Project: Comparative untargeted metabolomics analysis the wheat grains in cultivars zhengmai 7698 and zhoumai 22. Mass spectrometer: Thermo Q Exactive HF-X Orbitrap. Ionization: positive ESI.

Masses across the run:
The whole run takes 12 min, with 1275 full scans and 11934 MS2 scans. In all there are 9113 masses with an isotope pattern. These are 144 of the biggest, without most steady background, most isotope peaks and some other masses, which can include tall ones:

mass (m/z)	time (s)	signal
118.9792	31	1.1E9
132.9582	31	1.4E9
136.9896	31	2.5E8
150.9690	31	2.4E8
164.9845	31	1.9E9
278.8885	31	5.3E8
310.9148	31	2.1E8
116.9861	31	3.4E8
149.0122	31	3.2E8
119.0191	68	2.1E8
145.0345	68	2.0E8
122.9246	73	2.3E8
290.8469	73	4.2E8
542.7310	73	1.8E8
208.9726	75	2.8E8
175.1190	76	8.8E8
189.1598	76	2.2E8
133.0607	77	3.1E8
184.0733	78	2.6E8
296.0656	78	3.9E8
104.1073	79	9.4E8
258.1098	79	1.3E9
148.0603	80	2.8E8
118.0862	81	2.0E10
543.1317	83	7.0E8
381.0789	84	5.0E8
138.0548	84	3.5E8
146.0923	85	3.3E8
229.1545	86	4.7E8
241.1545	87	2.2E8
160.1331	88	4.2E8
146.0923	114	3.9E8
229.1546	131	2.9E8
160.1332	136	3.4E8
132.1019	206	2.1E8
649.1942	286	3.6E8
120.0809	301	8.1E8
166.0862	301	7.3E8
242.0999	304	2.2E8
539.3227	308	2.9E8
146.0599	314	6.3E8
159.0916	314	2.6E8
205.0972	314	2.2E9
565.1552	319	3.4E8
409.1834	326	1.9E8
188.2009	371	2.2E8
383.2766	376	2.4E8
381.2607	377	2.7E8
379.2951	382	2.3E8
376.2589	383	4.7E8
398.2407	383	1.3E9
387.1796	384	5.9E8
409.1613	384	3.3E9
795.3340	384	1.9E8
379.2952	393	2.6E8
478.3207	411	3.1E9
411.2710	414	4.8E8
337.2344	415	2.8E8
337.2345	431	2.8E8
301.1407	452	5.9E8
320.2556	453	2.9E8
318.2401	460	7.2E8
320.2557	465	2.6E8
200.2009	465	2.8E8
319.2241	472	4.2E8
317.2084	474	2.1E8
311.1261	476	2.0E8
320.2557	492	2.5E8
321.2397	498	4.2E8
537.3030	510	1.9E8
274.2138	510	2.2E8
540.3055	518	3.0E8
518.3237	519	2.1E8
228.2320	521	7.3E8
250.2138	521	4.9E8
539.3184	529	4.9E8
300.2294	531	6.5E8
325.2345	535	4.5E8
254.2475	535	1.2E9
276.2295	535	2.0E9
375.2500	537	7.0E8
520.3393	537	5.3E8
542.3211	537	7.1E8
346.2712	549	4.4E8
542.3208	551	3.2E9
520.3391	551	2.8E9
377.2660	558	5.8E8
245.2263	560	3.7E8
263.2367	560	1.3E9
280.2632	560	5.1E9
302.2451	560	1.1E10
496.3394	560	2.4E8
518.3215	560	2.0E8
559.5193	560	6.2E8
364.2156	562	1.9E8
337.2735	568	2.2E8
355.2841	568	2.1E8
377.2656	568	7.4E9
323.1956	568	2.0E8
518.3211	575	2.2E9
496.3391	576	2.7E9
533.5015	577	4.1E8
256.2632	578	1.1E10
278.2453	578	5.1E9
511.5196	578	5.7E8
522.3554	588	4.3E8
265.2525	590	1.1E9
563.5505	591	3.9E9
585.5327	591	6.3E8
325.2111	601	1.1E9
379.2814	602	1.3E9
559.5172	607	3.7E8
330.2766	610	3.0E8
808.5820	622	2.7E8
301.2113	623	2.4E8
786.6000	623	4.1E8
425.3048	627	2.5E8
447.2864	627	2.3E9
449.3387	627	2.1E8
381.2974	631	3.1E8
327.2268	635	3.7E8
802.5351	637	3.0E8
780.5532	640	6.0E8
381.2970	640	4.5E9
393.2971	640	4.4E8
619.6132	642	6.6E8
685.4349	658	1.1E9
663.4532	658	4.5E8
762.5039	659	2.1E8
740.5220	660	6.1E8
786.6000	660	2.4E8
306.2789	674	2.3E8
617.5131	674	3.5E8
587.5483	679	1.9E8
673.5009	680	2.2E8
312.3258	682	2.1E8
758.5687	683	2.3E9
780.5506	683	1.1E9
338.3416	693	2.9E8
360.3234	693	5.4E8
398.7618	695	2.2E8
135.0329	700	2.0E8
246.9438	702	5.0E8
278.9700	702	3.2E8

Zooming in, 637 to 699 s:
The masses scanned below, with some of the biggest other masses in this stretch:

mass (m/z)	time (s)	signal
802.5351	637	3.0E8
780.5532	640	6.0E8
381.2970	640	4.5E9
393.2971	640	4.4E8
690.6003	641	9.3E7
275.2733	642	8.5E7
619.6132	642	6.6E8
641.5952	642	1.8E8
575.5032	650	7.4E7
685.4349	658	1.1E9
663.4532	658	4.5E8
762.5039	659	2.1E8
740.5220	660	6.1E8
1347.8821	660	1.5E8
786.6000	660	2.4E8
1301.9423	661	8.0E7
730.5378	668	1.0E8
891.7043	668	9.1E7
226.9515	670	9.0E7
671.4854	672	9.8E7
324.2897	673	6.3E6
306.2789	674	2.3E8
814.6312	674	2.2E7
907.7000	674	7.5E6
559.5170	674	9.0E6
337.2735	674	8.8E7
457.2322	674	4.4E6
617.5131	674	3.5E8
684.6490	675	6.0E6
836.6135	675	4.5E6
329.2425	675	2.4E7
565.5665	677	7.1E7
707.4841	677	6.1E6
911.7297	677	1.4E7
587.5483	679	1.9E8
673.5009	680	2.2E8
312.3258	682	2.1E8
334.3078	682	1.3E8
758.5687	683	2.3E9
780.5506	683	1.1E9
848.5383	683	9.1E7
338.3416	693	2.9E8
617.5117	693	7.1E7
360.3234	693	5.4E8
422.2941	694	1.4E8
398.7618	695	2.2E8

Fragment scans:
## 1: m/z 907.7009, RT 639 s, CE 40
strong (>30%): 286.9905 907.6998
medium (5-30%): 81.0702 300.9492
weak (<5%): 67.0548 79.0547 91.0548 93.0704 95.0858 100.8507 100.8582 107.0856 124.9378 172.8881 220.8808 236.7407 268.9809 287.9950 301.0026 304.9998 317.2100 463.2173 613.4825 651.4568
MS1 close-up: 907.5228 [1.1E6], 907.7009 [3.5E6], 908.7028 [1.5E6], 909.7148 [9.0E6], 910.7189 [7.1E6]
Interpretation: By mass alone: 95.0858 C7H11+, 93.0704 C7H9+, 91.0548 C7H7+, 81.0702 C6H9+, 79.0547 C6H7+, 67.0548 C5H7+.

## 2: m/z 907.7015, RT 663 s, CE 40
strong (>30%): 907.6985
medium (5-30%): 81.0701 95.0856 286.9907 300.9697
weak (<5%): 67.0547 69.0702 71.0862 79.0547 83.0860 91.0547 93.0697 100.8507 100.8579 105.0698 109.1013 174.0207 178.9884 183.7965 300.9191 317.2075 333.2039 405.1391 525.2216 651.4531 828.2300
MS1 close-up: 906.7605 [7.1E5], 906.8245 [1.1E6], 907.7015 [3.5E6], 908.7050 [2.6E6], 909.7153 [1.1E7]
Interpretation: By mass alone: 109.1013 C8H13+, 105.0698 C8H9+, 95.0856 C7H11+, 93.0697 C7H9+, 91.0547 C7H7+, 83.0860 C6H11+, 81.0701 C6H9+, 79.0547 C6H7+, 71.0862 C5H11+, 69.0702 C5H9+, 67.0547 C5H7+.

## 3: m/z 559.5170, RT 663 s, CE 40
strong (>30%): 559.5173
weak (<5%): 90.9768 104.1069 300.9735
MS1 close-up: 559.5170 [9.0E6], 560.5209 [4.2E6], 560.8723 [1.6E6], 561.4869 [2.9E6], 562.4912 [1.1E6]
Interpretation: Likely inorganic or metal-containing ion. Estimated probability 0.80.

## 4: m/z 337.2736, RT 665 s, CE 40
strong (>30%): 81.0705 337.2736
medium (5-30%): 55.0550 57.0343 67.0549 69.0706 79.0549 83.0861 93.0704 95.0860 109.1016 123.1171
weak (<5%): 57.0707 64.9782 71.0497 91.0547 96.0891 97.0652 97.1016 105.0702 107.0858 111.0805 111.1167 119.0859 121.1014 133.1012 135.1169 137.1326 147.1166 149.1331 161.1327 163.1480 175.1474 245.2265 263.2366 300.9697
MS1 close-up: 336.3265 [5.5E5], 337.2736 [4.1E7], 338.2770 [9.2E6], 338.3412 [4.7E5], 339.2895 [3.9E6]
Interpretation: Ion formula C21H37O3+; adduct and structure open. Possibly formed in the source. Estimated probability 1.00.
Peaks:
m/z 55.0550 C4H7+
m/z 57.0343 C3H5O+
m/z 57.0707 C4H9+
m/z 67.0549 C5H7+
m/z 69.0706 C5H9+
m/z 79.0549 C6H7+
m/z 81.0705 C6H9+
m/z 83.0861 C6H11+
m/z 91.0547 C7H7+
m/z 93.0704 C7H9+
m/z 95.0860 C7H11+
m/z 97.0652 C6H9O+
m/z 97.1016 C7H13+
m/z 105.0702 C8H9+
m/z 107.0858 C8H11+
m/z 109.1016 C8H13+
m/z 119.0859 C9H11+
m/z 121.1014 C9H13+
m/z 123.1171 C9H15+
m/z 133.1012 C10H13+
m/z 135.1169 C10H15+
m/z 137.1326 C10H17+
m/z 147.1166 C11H15+ (C10H22O3 lost)
m/z 149.1331 C11H17+ (C10H20O3 lost)
m/z 161.1327 C12H17+ (C9H20O3 lost)
m/z 163.1480 C12H19+ (C9H18O3 lost)
m/z 245.2265 C18H29+ (C3H8O3 lost)
m/z 337.2736 C21H37O3+ (precursor)

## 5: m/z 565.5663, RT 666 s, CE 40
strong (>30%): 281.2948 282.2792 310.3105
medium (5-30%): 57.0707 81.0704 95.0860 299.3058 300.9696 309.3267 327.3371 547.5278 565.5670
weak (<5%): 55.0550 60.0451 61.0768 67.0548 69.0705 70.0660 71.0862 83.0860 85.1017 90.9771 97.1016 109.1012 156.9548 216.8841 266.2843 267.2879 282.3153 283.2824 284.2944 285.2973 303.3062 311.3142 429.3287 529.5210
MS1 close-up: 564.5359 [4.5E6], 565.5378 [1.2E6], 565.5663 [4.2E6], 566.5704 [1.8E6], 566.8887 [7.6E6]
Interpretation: Ion C36H73N2O2+, likely [M+H]+ of C36H72N2O2; structure open. Estimated probability 0.96.
Peaks:
m/z 57.0707 C4H9+
m/z 67.0548 C5H7+
m/z 81.0704 C6H9+
m/z 95.0860 C7H11+
m/z 281.2948 C18H37N2+
m/z 282.2792 C18H36NO+
m/z 299.3058 C18H39N2O+
m/z 309.3267 C20H41N2+
m/z 310.3105 C20H40NO+
m/z 327.3371 C20H43N2O+
m/z 565.5670 C36H73N2O2+ (precursor)
Ranked candidates for C36H72N2O2 [M+H]+:
N-[2-(hexadecanoylamino)ethyl]octadecanamide, CCCCCCCCCCCCCCCCCC(=O)NCCNC(=O)CCCCCCCCCCCCCCC (0.54)
not listed (0.46)

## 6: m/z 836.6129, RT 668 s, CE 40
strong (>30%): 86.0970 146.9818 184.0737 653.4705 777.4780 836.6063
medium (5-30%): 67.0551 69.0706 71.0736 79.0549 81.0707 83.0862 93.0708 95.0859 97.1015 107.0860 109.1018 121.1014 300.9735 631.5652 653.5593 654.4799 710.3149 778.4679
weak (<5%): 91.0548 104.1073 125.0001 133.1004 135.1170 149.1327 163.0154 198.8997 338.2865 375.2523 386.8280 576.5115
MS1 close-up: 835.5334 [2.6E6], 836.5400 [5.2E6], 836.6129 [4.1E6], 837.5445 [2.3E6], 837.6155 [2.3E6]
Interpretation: By mass alone: 121.1014 C9H13+, 109.1018 C8H13+, 107.0860 C8H11+, 97.1015 C7H13+, 95.0859 C7H11+, 93.0708 C7H9+, 86.0970 C5H12N+, 83.0862 C6H11+, 81.0707 C6H9+, 79.0549 C6H7+, 69.0706 C5H9+, 67.0551 C5H7+. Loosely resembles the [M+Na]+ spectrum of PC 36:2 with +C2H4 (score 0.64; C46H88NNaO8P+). The spectrum may be mixed.

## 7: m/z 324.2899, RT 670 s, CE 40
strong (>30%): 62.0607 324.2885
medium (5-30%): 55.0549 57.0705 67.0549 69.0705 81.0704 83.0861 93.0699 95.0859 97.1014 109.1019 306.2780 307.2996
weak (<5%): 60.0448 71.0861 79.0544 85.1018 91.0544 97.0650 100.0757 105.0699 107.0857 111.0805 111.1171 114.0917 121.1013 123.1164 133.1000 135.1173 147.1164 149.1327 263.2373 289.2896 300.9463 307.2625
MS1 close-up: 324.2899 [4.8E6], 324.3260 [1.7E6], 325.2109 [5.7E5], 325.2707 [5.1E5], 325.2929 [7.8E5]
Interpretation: [M+H]+ of NAE 18:2, C20H37NO2. Estimated probability 0.96.
Peaks:
m/z 55.0549 C4H7+
m/z 57.0705 C4H9+
m/z 62.0607 C2H8NO+
m/z 67.0549 C5H7+
m/z 69.0705 C5H9+
m/z 71.0861 C5H11+
m/z 79.0544 C6H7+
m/z 81.0704 C6H9+
m/z 83.0861 C6H11+
m/z 93.0699 C7H9+
m/z 95.0859 C7H11+
m/z 97.1014 C7H13+
m/z 109.1019 C8H13+
m/z 121.1013 C9H13+
m/z 324.2885 C20H38NO2+ (precursor)

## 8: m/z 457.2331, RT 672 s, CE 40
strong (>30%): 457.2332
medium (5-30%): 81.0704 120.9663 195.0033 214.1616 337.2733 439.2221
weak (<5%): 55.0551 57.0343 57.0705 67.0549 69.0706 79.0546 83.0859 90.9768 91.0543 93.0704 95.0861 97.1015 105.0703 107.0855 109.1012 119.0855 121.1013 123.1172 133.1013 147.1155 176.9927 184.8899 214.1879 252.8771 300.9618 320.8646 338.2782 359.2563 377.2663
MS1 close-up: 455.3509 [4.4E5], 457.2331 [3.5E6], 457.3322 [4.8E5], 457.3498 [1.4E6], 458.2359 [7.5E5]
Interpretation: Ion formula C21H39NaO7P+; adduct and structure open. Estimated probability 0.94. Class: Glycerophospholipids.
Peaks:
m/z 55.0551 C4H7+
m/z 57.0343 C3H5O+
m/z 57.0705 C4H9+
m/z 67.0549 C5H7+
m/z 69.0706 C5H9+
m/z 79.0546 C6H7+
m/z 81.0704 C6H9+
m/z 83.0859 C6H11+
m/z 91.0543 C7H7+
m/z 93.0704 C7H9+
m/z 95.0861 C7H11+
m/z 97.1015 C7H13+
m/z 105.0703 C8H9+
m/z 107.0855 C8H11+
m/z 109.1012 C8H13+
m/z 119.0855 C9H11+
m/z 121.1013 C9H13+
m/z 123.1172 C9H15+
m/z 133.1013 C10H13+
m/z 176.9927 C3H7NaO5P+
m/z 195.0033 C3H9NaO6P+
m/z 337.2733 C19H38NaO3+ (C2HO4P lost)
m/z 359.2563 C21H36NaO3+ (H3PO4 lost)
m/z 377.2663 C21H38NaO4+ (HPO3 lost)
m/z 439.2221 C21H37NaO6P+ (H2O lost)
m/z 457.2332 C21H39NaO7P+ (precursor)

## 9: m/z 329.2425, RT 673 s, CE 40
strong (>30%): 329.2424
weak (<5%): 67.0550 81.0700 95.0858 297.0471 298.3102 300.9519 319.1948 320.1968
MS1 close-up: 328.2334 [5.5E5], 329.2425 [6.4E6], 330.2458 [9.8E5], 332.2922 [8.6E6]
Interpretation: By mass alone: 95.0858 C7H11+, 81.0700 C6H9+, 67.0550 C5H7+.

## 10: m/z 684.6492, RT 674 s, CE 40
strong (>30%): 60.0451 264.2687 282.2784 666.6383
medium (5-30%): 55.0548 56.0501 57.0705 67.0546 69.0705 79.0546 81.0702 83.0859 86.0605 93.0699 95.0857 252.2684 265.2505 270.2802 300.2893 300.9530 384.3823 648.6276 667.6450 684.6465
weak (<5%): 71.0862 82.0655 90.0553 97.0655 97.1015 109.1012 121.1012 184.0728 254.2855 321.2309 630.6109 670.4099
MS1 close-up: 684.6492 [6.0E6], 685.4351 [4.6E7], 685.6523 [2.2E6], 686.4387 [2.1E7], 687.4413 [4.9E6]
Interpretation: Ion formula C42H86NO5+; adduct and structure open.

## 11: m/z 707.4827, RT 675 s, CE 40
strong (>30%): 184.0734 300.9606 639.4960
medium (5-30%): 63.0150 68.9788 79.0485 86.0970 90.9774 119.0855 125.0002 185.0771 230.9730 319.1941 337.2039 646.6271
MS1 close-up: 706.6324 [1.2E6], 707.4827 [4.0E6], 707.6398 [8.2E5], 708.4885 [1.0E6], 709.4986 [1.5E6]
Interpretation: Formula only (level 4): C33H67N6O8P, [M+H]+.
Peaks:
m/z 86.0970 C5H12N+
m/z 119.0855 C9H11+
m/z 125.0002 C2H6O4P+
m/z 184.0734 C5H15NO4P+

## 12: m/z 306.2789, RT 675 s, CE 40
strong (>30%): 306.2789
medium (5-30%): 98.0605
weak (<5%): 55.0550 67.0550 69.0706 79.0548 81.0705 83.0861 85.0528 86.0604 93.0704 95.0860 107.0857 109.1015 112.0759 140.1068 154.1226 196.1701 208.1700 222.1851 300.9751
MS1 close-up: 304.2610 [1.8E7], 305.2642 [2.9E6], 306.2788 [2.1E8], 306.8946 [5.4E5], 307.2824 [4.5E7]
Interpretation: Comes out with scan 7, and the two masses fit one molecule, C20H37NO2, as [M+H]+ there and [M+H-H2O]+ here. So this ion is probably C20H36NO+.
Peaks:
m/z 55.0550 C4H7+
m/z 67.0550 C5H7+
m/z 69.0706 C5H9+
m/z 79.0548 C6H7+
m/z 81.0705 C6H9+
m/z 83.0861 C6H11+
m/z 86.0604 C4H8NO+
m/z 93.0704 C7H9+
m/z 95.0860 C7H11+
m/z 98.0605 C5H8NO+
m/z 107.0857 C8H11+ (C12H25NO lost)
m/z 109.1015 C8H13+ (C12H23NO lost)
m/z 112.0759 C6H10NO+ (C14H26 lost)
m/z 140.1068 C8H14NO+ (C12H22 lost)
m/z 154.1226 C9H16NO+ (C11H20 lost)
m/z 196.1701 C12H22NO+ (C8H14 lost)
m/z 208.1700 C13H22NO+ (C7H14 lost)
m/z 222.1851 C14H24NO+ (C6H12 lost)
m/z 306.2789 C20H36NO+ (precursor)

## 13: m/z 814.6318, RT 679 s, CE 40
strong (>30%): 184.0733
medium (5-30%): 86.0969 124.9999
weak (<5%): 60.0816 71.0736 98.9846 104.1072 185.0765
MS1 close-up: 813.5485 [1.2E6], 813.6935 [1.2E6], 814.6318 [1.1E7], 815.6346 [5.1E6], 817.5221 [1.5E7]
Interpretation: Fragments are those of a phosphatidylcholine. Mass fits PC 38:2, C46H88NO8P, as [M+H]+.
Peaks:
m/z 86.0969 C5H12N+
m/z 124.9999 C2H6O4P+
m/z 184.0733 C5H15NO4P+

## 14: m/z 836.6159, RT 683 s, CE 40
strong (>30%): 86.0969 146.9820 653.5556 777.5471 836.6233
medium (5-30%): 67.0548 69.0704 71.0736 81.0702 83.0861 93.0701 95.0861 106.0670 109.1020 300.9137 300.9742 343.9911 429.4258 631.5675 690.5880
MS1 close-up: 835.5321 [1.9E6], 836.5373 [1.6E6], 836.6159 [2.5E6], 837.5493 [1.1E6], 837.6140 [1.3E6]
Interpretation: Comes out with scan 13, and together they fit one molecule, C46H88NO8P, as [M+H]+ there and [M+Na]+ here. Going by this scan only: Precursor loses C3H9N to 777.5471. By mass alone: 109.1020 C8H13+, 95.0861 C7H11+, 93.0701 C7H9+, 86.0969 C5H12N+, 83.0861 C6H11+, 81.0702 C6H9+, 69.0704 C5H9+, 67.0548 C5H7+.

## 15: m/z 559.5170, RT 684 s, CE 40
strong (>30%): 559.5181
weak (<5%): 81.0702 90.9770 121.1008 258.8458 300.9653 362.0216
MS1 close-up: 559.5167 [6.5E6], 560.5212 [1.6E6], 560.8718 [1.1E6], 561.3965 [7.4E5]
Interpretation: Likely inorganic or metal-containing ion. A better scan would help confirm this. Estimated probability 0.78.

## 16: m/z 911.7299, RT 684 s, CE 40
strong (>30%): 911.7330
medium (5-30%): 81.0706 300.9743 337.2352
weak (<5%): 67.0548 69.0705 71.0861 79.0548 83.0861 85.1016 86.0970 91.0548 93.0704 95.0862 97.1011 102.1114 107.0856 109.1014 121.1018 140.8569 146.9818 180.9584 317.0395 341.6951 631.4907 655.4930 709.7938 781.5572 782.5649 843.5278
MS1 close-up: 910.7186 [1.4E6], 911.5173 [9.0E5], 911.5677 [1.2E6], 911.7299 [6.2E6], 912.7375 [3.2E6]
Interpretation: By mass alone: 121.1018 C9H13+, 109.1014 C8H13+, 107.0856 C8H11+, 97.1011 C7H13+, 95.0862 C7H11+, 93.0704 C7H9+, 91.0548 C7H7+, 86.0970 C5H12N+, 85.1016 C6H13+, 83.0861 C6H11+, 81.0706 C6H9+, 79.0548 C6H7+, 71.0861 C5H11+, 69.0705 C5H9+, 67.0548 C5H7+.

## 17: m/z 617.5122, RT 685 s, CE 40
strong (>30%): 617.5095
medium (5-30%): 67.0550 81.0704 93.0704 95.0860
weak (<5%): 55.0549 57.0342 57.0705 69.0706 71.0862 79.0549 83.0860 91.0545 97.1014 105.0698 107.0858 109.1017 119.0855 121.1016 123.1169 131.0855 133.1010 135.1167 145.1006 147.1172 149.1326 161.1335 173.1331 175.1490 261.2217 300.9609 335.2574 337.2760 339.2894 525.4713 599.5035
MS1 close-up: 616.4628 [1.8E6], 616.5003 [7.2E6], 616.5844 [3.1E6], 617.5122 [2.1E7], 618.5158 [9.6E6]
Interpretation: Precursor loses H2O to 599.5035. Candidate ion formulas, none certain: C39H69O5+ 0.78; C34H69N2O7+ 0.15. Top candidate: [M+H]+ of C39H68O5. Under C39H69O5+: fragment formulas: 599.5035 C39H67O4+, 339.2894 C21H39O3+, 337.2760 C21H37O3+, 261.2217 C18H29O+, 175.1490 C13H19+, 173.1331 C13H17+, 161.1335 C12H17+, 149.1326 C11H17+, 147.1172 C11H15+, 145.1006 C11H13+, 135.1167 C10H15+, 133.1010 C10H13+, 131.0855 C10H11+, 123.1169 C9H15+, 121.1016 C9H13+, 119.0855 C9H11+, 109.1017 C8H13+, 107.0858 C8H11+, 105.0698 C8H9+, 97.1014 C7H13+, 95.0860 C7H11+, 93.0704 C7H9+, 91.0545 C7H7+, 83.0860 C6H11+, 81.0704 C6H9+, 79.0549 C6H7+, 71.0862 C5H11+, 69.0706 C5H9+, 67.0550 C5H7+, 57.0705 C4H9+, 57.0342 C3H5O+, 55.0549 C4H7+.

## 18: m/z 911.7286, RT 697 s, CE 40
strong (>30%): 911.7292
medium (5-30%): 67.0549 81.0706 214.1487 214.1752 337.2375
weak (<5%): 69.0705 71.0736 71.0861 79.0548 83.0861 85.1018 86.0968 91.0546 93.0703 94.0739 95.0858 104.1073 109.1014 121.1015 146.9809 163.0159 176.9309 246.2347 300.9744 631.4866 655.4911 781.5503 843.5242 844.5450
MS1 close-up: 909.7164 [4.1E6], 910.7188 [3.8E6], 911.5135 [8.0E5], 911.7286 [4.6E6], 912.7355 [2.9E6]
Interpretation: By mass alone: 121.1015 C9H13+, 109.1014 C8H13+, 104.1073 C5H14NO+, 95.0858 C7H11+, 93.0703 C7H9+, 91.0546 C7H7+, 86.0968 C5H12N+, 85.1018 C6H13+, 83.0861 C6H11+, 81.0706 C6H9+, 79.0548 C6H7+, 71.0861 C5H11+, 69.0705 C5H9+, 67.0549 C5H7+.

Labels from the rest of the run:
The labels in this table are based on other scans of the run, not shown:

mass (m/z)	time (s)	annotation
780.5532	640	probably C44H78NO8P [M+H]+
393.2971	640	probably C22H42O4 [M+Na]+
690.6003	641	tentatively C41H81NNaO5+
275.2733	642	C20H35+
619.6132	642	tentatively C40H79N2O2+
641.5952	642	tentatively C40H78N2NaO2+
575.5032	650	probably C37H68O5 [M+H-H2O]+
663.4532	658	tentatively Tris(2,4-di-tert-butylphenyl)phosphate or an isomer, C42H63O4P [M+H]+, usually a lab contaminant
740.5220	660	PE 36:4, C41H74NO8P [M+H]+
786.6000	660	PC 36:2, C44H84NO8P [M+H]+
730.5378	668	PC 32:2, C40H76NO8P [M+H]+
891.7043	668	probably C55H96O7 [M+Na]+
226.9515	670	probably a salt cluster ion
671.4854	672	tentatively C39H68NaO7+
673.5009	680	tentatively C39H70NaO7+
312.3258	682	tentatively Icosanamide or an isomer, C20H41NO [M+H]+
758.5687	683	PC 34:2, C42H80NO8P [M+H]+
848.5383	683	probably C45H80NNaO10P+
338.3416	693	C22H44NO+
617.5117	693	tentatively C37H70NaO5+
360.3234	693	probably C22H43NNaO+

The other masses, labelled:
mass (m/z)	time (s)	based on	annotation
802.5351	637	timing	probably [M+Na]+ of the molecule that gives 780.5532 (C44H78NO8P)
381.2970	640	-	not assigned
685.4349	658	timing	probably [M+Na]+ of the molecule that gives 663.4532 (tentatively Tris(2,4-di-tert-butylphenyl)phosphate or an isomer), usually a lab contaminant
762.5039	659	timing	probably [M+Na]+ of the molecule that gives 740.5220 (PE 36:4)
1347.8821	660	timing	probably [2M+Na]+ of the molecule that gives 663.4532 (tentatively Tris(2,4-di-tert-butylphenyl)phosphate or an isomer), usually a lab contaminant
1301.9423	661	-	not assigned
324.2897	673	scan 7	NAE 18:2, C20H37NO2 [M+H]+
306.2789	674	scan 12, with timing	probably [M+H-H2O]+ of the molecule that gives 324.2897 (NAE 18:2)
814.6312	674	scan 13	PC 38:2, C46H88NO8P [M+H]+
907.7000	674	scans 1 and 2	not assigned
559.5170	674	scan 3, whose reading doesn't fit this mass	not assigned
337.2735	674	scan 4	C21H37O3+
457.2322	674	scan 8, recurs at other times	C21H39NaO7P+ (perhaps background, or a peak's tail)
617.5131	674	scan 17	not assigned
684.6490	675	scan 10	probably C42H86NO5+
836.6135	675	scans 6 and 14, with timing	probably [M+Na]+ of the molecule that gives 814.6312 (PC 38:2)
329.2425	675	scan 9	not assigned
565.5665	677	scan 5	probably C36H72N2O2 [M+H]+
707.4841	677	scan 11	probably C33H67N6O8P [M+H]+
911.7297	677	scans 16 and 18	not assigned
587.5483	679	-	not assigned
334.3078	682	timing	probably [M+Na]+ of the molecule that gives 312.3258 (tentatively Icosanamide or an isomer)
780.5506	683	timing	probably [M+Na]+ of the molecule that gives 758.5687 (PC 34:2)
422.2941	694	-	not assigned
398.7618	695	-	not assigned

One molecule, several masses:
- At 640 s, 2 masses probably come from one molecule, C44H78NO8P: 780.5532 [M+H]+ and 802.5351 [M+Na]+.
- At 658 s, 3 masses probably come from one molecule, tentatively Tris(2,4-di-tert-butylphenyl)phosphate or an isomer (C42H63O4P), usually a lab contaminant: 663.4532 [M+H]+, 685.4349 [M+Na]+ and 1347.8821 [2M+Na]+.
- At 660 s, 2 masses probably come from one molecule, PE 36:4 (C41H74NO8P): 740.5220 [M+H]+ and 762.5039 [M+Na]+.
- At 673 s, 2 masses probably come from one molecule, NAE 18:2 (C20H37NO2): 324.2897 [M+H]+ and 306.2789 [M+H-H2O]+.
- At 674 s, 2 masses probably come from one molecule, PC 38:2 (C46H88NO8P): 814.6312 [M+H]+ and 836.6135 [M+Na]+.
- At 682 s, 2 masses probably come from one molecule, tentatively Icosanamide or an isomer (C20H41NO): 312.3258 [M+H]+ and 334.3078 [M+Na]+.
- At 683 s, 2 masses probably come from one molecule, PC 34:2 (C42H80NO8P): 758.5687 [M+H]+ and 780.5506 [M+Na]+.